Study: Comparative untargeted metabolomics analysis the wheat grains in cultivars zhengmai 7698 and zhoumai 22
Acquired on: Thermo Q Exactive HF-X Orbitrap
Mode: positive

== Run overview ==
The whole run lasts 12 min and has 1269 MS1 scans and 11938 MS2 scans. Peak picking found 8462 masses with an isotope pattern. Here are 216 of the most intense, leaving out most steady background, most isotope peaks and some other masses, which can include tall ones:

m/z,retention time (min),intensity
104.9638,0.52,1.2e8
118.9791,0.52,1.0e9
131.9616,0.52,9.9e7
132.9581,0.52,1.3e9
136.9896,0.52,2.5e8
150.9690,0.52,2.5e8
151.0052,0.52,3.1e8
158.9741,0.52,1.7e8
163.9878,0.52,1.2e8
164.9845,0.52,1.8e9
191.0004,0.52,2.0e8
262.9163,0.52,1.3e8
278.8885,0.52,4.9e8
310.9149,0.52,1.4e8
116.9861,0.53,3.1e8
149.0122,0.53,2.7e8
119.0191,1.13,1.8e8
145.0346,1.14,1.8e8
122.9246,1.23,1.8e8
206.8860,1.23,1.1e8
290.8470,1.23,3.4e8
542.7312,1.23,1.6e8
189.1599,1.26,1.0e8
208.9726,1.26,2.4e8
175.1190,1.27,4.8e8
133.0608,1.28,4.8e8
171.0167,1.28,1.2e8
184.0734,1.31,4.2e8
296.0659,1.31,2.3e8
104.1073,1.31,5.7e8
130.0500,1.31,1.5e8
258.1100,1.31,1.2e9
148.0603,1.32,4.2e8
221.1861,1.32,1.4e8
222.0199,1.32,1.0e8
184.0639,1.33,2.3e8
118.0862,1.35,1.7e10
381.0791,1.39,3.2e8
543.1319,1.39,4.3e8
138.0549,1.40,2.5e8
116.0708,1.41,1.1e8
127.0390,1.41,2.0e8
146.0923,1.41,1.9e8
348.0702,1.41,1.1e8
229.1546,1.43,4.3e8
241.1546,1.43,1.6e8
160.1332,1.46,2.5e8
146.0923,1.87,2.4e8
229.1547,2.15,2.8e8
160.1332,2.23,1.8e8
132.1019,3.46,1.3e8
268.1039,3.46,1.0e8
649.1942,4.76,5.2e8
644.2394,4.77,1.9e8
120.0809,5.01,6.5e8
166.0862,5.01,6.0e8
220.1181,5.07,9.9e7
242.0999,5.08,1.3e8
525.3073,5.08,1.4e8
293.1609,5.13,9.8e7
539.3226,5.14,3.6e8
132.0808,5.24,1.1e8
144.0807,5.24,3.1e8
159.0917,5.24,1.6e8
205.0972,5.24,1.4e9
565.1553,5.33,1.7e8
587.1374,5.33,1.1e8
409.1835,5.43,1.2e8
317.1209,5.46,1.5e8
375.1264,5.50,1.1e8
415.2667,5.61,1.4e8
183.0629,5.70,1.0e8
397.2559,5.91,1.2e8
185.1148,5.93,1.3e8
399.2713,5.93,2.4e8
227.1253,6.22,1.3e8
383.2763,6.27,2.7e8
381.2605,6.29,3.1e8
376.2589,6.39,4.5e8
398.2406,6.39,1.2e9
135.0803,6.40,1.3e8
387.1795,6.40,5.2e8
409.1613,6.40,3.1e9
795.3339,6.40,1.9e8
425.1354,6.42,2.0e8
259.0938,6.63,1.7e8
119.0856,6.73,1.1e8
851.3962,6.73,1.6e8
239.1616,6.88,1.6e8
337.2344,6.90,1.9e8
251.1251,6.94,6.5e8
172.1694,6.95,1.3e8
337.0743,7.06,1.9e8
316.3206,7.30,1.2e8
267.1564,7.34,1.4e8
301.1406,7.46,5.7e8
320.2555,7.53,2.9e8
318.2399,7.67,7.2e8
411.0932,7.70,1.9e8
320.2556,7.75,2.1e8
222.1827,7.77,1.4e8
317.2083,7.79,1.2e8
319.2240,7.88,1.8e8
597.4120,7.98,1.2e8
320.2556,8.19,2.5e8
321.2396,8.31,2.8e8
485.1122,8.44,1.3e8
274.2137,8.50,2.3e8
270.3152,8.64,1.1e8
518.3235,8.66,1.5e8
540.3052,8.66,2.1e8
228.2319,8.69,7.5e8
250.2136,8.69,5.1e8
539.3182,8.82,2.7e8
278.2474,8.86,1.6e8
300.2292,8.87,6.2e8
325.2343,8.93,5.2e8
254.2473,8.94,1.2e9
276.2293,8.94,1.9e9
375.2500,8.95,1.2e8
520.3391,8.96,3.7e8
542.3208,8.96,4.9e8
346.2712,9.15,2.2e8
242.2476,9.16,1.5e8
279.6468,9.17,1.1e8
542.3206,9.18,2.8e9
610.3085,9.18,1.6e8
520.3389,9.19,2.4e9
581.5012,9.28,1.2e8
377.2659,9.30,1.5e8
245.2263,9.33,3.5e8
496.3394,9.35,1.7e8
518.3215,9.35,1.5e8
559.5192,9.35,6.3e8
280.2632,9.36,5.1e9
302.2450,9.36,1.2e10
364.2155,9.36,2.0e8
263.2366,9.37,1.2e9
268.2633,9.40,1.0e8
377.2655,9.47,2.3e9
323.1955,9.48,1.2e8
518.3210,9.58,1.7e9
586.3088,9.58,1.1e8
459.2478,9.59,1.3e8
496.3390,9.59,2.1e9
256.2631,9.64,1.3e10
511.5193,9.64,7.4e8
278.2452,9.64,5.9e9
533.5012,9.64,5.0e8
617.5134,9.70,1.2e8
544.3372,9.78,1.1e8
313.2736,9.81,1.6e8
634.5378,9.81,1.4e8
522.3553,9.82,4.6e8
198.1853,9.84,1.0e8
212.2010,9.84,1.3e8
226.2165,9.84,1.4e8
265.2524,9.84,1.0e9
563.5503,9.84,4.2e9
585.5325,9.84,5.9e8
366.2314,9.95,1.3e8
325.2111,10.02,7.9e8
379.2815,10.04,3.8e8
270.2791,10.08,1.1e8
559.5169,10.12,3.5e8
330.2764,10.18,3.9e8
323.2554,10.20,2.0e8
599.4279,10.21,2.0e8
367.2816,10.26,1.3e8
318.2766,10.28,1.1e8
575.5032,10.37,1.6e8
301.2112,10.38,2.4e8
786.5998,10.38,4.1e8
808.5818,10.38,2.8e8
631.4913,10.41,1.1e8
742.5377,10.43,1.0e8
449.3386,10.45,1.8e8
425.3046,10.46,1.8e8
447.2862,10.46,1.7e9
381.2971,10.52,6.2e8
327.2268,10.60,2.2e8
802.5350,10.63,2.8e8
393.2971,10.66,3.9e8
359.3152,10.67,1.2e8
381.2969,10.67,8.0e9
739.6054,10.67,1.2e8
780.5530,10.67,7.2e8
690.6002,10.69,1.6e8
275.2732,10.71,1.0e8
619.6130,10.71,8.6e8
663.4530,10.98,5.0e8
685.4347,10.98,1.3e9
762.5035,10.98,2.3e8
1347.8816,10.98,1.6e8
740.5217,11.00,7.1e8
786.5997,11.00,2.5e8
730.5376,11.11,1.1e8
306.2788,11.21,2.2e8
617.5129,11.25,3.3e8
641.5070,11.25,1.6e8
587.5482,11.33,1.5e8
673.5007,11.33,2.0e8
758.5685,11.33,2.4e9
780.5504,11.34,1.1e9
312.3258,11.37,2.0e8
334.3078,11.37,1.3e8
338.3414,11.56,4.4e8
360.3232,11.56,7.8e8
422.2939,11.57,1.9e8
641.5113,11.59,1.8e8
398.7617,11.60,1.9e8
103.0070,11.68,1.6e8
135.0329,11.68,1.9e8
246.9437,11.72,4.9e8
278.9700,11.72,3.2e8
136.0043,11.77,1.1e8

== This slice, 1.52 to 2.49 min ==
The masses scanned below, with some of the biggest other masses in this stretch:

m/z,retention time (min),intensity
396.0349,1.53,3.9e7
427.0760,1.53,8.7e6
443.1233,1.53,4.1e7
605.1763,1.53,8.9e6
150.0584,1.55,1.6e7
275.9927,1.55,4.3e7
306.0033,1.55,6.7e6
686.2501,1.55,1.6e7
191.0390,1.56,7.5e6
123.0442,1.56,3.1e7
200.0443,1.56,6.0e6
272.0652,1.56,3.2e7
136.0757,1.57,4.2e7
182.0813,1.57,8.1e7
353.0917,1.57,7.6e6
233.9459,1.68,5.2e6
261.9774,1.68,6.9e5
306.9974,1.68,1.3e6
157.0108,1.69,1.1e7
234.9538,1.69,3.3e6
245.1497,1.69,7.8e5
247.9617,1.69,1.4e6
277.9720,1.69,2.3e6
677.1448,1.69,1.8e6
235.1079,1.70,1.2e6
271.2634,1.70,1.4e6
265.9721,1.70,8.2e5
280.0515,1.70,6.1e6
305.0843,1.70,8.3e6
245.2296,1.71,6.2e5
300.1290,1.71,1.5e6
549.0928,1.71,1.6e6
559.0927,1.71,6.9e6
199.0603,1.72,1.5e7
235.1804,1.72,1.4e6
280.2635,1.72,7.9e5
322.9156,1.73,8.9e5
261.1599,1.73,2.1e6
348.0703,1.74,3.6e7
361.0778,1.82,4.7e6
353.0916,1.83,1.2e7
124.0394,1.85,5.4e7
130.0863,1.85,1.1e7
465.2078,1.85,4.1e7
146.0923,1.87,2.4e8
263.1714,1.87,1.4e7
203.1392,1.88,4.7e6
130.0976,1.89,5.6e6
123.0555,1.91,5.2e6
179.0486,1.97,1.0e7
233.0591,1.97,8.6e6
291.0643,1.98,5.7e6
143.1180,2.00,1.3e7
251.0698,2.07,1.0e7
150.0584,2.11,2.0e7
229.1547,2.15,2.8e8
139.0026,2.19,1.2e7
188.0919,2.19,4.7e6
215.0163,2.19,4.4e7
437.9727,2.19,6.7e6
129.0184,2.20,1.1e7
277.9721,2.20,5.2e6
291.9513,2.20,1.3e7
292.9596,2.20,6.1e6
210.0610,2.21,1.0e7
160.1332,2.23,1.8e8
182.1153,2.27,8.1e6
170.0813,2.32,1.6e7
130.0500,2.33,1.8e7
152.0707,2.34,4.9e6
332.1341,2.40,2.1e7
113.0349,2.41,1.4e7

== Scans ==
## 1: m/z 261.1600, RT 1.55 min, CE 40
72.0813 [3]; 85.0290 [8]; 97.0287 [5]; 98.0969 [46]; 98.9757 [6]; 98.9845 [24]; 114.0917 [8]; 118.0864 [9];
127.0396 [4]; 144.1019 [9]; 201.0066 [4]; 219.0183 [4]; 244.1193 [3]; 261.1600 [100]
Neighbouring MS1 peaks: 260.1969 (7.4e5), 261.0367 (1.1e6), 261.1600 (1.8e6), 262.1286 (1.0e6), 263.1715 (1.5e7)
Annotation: Small ions: 114.0917 C6H12NO+, 98.0969 C6H12N+, 97.0287 C5H5O2+, 85.0290 C4H5O2+, 72.0813 C4H10N+. Formula: undetermined. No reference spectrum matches.

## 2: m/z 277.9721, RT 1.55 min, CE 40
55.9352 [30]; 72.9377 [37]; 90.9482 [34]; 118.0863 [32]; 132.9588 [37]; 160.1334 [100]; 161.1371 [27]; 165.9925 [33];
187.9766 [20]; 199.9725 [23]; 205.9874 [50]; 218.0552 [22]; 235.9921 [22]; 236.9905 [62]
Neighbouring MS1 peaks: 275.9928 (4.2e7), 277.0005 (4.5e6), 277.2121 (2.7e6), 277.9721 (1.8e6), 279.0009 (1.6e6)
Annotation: Reads as inorganic or metal-containing ion. Confidence 0.80.

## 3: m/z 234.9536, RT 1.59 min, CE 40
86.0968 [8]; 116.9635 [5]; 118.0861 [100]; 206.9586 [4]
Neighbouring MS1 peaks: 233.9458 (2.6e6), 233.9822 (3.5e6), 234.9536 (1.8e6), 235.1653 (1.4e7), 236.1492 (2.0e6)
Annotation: Reads as inorganic or metal-containing ion. This scan alone may not settle the call. Confidence 0.78. The spectrum may be mixed.

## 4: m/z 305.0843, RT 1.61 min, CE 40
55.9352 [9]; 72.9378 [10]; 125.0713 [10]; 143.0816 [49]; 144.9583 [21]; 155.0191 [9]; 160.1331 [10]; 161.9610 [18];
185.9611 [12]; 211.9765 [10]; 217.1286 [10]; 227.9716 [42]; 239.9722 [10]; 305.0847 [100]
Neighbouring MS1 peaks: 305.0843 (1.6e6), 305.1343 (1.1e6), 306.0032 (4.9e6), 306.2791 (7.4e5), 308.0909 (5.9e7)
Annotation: Small ions: 143.0816 C6H11N2O2+, 125.0713 C6H9N2O+. Formula: undetermined. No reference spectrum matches.

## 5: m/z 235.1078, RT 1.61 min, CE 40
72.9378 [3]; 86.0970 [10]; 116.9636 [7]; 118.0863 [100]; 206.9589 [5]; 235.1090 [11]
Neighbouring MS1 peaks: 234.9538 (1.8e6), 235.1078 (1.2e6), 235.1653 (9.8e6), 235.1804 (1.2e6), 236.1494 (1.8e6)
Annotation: Small ions: 86.0970 C5H12N+. Formula: undetermined. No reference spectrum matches. The spectrum may be mixed.

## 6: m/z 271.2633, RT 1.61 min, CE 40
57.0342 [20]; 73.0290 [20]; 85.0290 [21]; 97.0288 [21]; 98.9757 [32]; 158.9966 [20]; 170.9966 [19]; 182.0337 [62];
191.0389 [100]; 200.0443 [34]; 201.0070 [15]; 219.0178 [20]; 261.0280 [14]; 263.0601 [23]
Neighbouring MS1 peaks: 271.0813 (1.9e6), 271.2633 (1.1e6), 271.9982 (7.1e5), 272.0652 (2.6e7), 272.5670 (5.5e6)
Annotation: Best ion formula, uncertain: C17H35O2+. This spectrum alone may not be enough to confirm it. Some main peaks are unassigned, so the spectrum may be mixed. The spectrum may be mixed.

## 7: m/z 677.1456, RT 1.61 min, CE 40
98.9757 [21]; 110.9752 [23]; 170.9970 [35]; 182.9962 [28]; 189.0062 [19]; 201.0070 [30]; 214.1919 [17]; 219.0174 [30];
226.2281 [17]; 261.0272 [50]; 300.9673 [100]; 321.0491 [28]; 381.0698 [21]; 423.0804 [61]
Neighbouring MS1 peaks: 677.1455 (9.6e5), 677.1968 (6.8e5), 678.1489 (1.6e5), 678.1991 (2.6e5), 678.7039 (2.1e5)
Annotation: Ion C21H35N4O17P2+; neutral C21H34N4O17P2, RDBE 8; structure open.

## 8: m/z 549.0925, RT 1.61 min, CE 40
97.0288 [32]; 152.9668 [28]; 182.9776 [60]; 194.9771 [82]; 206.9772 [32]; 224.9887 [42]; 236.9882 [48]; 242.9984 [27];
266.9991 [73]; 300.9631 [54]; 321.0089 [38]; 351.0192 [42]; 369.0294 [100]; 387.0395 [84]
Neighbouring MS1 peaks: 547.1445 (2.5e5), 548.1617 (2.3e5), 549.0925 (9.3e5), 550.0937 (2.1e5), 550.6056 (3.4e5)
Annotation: Precursor loses C6H10O5 to 387.0395, C6H12O6 to 369.0294, C12H20O10 to 224.9887. Small ions: 97.0288 C5H5O2+. Candidate ion formulas, none certain: C16H22N4NaO16+ 0.30. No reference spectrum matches.

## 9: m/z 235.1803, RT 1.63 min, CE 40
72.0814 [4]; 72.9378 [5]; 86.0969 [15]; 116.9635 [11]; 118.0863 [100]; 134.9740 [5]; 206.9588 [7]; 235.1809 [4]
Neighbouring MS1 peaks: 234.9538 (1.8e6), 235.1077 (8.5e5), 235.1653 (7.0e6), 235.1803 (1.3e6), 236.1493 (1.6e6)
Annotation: Best ion formula, uncertain: C14H23N2O+. This scan alone may not settle the call. Some main peaks are unassigned, so the spectrum may be mixed. The spectrum may be mixed.

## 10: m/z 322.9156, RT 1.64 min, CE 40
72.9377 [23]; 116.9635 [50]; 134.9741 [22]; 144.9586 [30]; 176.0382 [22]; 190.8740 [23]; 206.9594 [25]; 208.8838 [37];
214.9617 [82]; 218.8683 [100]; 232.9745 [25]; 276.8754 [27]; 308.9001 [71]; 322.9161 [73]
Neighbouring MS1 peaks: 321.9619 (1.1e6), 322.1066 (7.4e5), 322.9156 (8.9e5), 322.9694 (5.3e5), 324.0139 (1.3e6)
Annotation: Reads as inorganic or metal-containing ion. Confidence 0.80. The spectrum may be mixed.

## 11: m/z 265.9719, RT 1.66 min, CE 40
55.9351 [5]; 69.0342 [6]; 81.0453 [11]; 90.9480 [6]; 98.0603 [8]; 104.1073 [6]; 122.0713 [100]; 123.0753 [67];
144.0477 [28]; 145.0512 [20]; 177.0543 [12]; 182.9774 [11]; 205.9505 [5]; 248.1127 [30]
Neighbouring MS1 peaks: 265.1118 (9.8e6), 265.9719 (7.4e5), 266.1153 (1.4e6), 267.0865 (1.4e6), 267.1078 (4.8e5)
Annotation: Formula: undetermined. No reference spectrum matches. The spectrum may be mixed.

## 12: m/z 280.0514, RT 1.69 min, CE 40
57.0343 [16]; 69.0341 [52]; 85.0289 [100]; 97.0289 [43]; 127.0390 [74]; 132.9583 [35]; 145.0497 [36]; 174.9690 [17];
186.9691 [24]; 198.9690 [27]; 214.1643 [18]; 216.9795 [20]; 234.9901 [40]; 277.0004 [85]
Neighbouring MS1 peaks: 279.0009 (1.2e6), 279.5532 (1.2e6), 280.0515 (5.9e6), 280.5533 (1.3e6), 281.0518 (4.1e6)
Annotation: Small ions: 69.0341 C4H5O+, 57.0343 C3H5O+. Formula: undetermined. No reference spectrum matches.

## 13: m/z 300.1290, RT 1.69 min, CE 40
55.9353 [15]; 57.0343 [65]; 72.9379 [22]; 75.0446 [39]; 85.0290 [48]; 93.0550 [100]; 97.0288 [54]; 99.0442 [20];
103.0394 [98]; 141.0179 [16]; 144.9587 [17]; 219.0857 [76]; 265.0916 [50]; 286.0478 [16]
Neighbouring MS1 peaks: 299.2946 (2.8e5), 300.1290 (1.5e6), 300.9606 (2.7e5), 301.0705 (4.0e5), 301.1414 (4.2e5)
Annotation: Precursor loses H2O + NH3 to 265.0916. Small ions: 103.0394 C4H7O3+, 97.0288 C5H5O2+, 93.0550 C3H9O3+, 85.0290 C4H5O2+, 57.0343 C3H5O+. Formula: undetermined. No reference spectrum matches.

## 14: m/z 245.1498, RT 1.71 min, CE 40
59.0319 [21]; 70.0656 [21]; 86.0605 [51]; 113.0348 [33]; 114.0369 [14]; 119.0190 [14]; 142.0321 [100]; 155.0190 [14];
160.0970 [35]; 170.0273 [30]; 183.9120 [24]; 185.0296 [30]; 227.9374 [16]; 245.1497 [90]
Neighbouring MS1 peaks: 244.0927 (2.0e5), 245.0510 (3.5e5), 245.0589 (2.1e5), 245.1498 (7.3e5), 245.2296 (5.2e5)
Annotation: Best ion formula, uncertain: C11H21N2O4+. This spectrum alone may not be enough to confirm it. Some main peaks are unassigned, so the spectrum may be mixed. The spectrum may be mixed.

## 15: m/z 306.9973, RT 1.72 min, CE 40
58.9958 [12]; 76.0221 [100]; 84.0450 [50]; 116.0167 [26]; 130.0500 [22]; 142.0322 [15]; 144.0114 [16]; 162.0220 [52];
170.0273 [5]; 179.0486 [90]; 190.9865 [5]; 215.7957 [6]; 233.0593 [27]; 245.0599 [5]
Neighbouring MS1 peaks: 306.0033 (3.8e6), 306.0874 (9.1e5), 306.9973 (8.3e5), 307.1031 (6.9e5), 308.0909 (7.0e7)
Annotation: Small ions: 84.0450 C4H6NO+. Formula: undetermined. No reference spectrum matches. The spectrum may be mixed.

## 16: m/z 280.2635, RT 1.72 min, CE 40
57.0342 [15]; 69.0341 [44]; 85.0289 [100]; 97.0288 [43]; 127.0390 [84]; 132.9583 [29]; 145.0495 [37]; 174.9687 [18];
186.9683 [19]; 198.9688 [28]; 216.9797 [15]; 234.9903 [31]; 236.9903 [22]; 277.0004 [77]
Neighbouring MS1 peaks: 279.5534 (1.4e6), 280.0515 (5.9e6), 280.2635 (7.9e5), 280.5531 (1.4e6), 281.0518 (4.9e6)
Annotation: Small ions: 69.0341 C4H5O+, 57.0342 C3H5O+. Formula: undetermined. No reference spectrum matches. The spectrum may be mixed.

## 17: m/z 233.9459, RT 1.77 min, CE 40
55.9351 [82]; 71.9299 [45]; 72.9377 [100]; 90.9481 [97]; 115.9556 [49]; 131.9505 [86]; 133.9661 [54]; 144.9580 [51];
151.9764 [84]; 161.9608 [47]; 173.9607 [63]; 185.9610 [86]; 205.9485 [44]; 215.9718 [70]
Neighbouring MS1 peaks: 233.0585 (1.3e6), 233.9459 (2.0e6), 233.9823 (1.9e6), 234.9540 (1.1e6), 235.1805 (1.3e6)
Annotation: Reads as inorganic or metal-containing ion. Confidence 0.80. The spectrum may be mixed.

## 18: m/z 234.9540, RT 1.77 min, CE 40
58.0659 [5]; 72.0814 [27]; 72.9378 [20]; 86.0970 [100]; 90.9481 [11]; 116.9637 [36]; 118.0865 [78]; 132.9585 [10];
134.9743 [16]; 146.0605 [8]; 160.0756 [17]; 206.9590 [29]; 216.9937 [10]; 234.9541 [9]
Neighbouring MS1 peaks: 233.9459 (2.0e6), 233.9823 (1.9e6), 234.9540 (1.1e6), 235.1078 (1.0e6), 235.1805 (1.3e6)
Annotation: Reads as inorganic or metal-containing ion. Confidence 0.80. The spectrum may be mixed.

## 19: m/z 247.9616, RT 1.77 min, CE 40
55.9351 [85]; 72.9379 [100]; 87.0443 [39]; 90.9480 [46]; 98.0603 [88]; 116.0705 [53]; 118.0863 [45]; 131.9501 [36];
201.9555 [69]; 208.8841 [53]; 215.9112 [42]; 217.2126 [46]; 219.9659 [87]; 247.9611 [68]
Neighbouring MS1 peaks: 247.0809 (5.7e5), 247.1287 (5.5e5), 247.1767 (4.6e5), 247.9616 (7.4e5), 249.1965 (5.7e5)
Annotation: Reads as inorganic or metal-containing ion. Confidence 0.80. The spectrum may be mixed.

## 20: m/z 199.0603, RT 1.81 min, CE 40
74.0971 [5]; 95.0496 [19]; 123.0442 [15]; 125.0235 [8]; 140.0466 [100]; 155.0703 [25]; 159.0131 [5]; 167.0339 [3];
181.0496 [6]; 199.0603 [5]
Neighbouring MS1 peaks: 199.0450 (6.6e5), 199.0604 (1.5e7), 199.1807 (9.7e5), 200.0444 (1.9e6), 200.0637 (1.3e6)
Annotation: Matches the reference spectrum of Syringic acid. Formula C9H10O5, ion [M+H]+, structure c1c(C(=O)O)cc(OC)c(O)c1OC.

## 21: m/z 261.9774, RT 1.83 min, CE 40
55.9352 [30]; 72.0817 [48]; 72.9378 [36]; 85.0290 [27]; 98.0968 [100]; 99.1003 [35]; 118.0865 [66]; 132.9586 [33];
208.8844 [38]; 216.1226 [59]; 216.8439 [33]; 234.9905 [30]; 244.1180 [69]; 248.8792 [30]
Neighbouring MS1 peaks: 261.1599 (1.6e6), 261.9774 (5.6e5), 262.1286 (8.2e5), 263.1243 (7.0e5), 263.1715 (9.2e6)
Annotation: Formula: undetermined. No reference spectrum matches. The spectrum may be mixed.

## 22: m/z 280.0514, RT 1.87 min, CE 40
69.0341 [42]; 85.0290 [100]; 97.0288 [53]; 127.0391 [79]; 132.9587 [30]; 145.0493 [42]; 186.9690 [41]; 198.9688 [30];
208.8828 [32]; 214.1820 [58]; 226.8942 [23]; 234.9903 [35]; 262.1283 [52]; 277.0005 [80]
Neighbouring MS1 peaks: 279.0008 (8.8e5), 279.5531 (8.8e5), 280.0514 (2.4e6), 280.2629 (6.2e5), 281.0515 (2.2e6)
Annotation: Small ions: 69.0341 C4H5O+. Formula: undetermined. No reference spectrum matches. The spectrum may be mixed.

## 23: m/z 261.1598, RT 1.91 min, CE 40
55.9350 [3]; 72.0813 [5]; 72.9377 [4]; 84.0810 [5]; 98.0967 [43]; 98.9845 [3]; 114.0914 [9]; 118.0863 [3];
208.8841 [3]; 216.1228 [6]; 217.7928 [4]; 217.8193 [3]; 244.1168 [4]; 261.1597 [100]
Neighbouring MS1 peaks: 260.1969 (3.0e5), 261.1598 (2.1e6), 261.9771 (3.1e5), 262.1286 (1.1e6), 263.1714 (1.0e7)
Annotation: Small ions: 98.0967 C6H12N+, 84.0810 C5H10N+, 72.0813 C4H10N+. Candidate ion formulas, none certain: C15H21N2O2+ 0.45. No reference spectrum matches.

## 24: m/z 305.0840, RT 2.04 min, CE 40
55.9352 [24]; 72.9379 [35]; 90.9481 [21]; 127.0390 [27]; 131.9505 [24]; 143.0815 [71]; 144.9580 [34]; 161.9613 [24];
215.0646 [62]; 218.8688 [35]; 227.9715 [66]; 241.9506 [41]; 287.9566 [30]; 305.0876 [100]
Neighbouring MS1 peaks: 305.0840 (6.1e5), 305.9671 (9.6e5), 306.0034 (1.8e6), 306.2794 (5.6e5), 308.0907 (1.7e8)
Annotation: Small ions: 143.0815 C6H11N2O2+. Formula: undetermined. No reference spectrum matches. The spectrum may be mixed.

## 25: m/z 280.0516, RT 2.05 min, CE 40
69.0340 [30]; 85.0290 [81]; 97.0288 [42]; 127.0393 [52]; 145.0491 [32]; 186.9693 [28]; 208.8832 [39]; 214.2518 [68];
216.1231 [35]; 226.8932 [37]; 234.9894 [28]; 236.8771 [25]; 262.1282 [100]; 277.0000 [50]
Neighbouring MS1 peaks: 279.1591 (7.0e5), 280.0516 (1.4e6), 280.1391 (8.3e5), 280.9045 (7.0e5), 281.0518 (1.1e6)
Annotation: Small ions: 69.0340 C4H5O+. Formula: undetermined. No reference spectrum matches. The spectrum may be mixed.

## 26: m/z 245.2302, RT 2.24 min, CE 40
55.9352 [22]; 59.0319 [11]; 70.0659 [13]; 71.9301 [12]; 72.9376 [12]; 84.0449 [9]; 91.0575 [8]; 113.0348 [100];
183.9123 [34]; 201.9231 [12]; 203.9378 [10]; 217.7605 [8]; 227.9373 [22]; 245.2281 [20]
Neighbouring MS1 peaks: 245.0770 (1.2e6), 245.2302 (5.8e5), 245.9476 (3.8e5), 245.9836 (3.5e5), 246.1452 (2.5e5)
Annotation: Formula: undetermined. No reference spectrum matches. The spectrum may be mixed.

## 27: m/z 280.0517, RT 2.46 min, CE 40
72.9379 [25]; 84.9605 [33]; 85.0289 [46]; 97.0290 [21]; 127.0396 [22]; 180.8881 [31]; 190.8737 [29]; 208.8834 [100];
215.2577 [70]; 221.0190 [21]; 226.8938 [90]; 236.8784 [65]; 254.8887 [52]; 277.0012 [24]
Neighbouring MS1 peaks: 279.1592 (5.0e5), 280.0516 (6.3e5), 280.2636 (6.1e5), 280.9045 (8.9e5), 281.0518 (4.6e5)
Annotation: Formula: undetermined. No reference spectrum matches. The spectrum may be mixed.

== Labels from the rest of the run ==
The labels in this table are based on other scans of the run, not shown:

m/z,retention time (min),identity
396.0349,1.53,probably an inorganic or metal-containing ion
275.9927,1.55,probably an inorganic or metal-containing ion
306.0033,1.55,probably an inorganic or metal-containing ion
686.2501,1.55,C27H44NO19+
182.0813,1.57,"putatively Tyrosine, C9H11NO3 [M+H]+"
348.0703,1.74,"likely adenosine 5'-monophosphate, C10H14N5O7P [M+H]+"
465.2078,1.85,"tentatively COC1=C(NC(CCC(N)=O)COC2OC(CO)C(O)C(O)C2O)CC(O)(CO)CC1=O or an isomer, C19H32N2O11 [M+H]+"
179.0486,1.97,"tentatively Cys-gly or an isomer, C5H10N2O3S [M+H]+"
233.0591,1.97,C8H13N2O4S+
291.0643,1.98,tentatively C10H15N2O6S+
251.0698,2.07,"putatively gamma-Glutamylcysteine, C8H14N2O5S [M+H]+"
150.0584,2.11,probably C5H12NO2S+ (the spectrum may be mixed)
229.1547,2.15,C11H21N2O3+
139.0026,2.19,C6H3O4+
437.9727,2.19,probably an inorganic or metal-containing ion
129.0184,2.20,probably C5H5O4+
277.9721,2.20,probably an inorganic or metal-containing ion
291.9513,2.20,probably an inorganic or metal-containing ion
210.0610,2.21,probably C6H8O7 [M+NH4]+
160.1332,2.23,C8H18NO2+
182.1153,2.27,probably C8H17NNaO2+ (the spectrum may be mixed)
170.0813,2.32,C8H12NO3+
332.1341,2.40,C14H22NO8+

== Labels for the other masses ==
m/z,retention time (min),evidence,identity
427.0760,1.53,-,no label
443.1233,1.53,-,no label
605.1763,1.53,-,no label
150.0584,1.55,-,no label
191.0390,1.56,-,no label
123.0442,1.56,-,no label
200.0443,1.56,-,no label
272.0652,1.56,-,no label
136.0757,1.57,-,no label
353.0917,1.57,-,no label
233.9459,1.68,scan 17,probably an inorganic or metal-containing ion
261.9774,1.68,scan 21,no label
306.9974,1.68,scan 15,no label
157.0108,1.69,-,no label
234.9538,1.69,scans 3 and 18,probably an inorganic or metal-containing ion
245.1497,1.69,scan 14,tentatively C11H21N2O4+ (the spectrum may be mixed)
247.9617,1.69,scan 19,probably an inorganic or metal-containing ion
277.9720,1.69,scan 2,probably an inorganic or metal-containing ion
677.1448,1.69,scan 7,C21H35N4O17P2+
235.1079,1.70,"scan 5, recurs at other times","no label (perhaps background, or a peak's tail)"
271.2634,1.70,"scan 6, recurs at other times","tentatively C17H35O2+ (the spectrum may be mixed) (perhaps background, or a peak's tail)"
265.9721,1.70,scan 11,no label
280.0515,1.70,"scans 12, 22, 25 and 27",no label
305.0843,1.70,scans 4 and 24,no label
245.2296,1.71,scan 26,no label
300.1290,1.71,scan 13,no label
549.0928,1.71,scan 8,no label
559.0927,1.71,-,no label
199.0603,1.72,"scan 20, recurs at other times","putatively Syringic acid, C9H10O5 [M+H]+ (perhaps background, or a peak's tail)"
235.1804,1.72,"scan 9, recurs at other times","tentatively C14H23N2O+ (the spectrum may be mixed) (perhaps background, or a peak's tail)"
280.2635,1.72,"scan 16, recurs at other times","no label (perhaps background, or a peak's tail)"
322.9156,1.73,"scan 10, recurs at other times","probably an inorganic or metal-containing ion (perhaps background, or a peak's tail)"
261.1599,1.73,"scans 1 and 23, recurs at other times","no label (perhaps background, or a peak's tail)"
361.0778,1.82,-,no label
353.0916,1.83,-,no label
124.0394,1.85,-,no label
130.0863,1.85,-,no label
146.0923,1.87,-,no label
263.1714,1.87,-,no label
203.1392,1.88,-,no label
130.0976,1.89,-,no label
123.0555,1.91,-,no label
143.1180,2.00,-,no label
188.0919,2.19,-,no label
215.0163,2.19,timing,probably [M+Na]+ of the molecule that gives 210.0610 (C6H8O7)
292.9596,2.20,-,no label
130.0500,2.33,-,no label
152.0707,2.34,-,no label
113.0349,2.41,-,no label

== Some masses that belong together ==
- At 2.21 min, 2 masses probably come from one molecule, C6H8O7: 210.0610 [M+NH4]+ and 215.0163 [M+Na]+.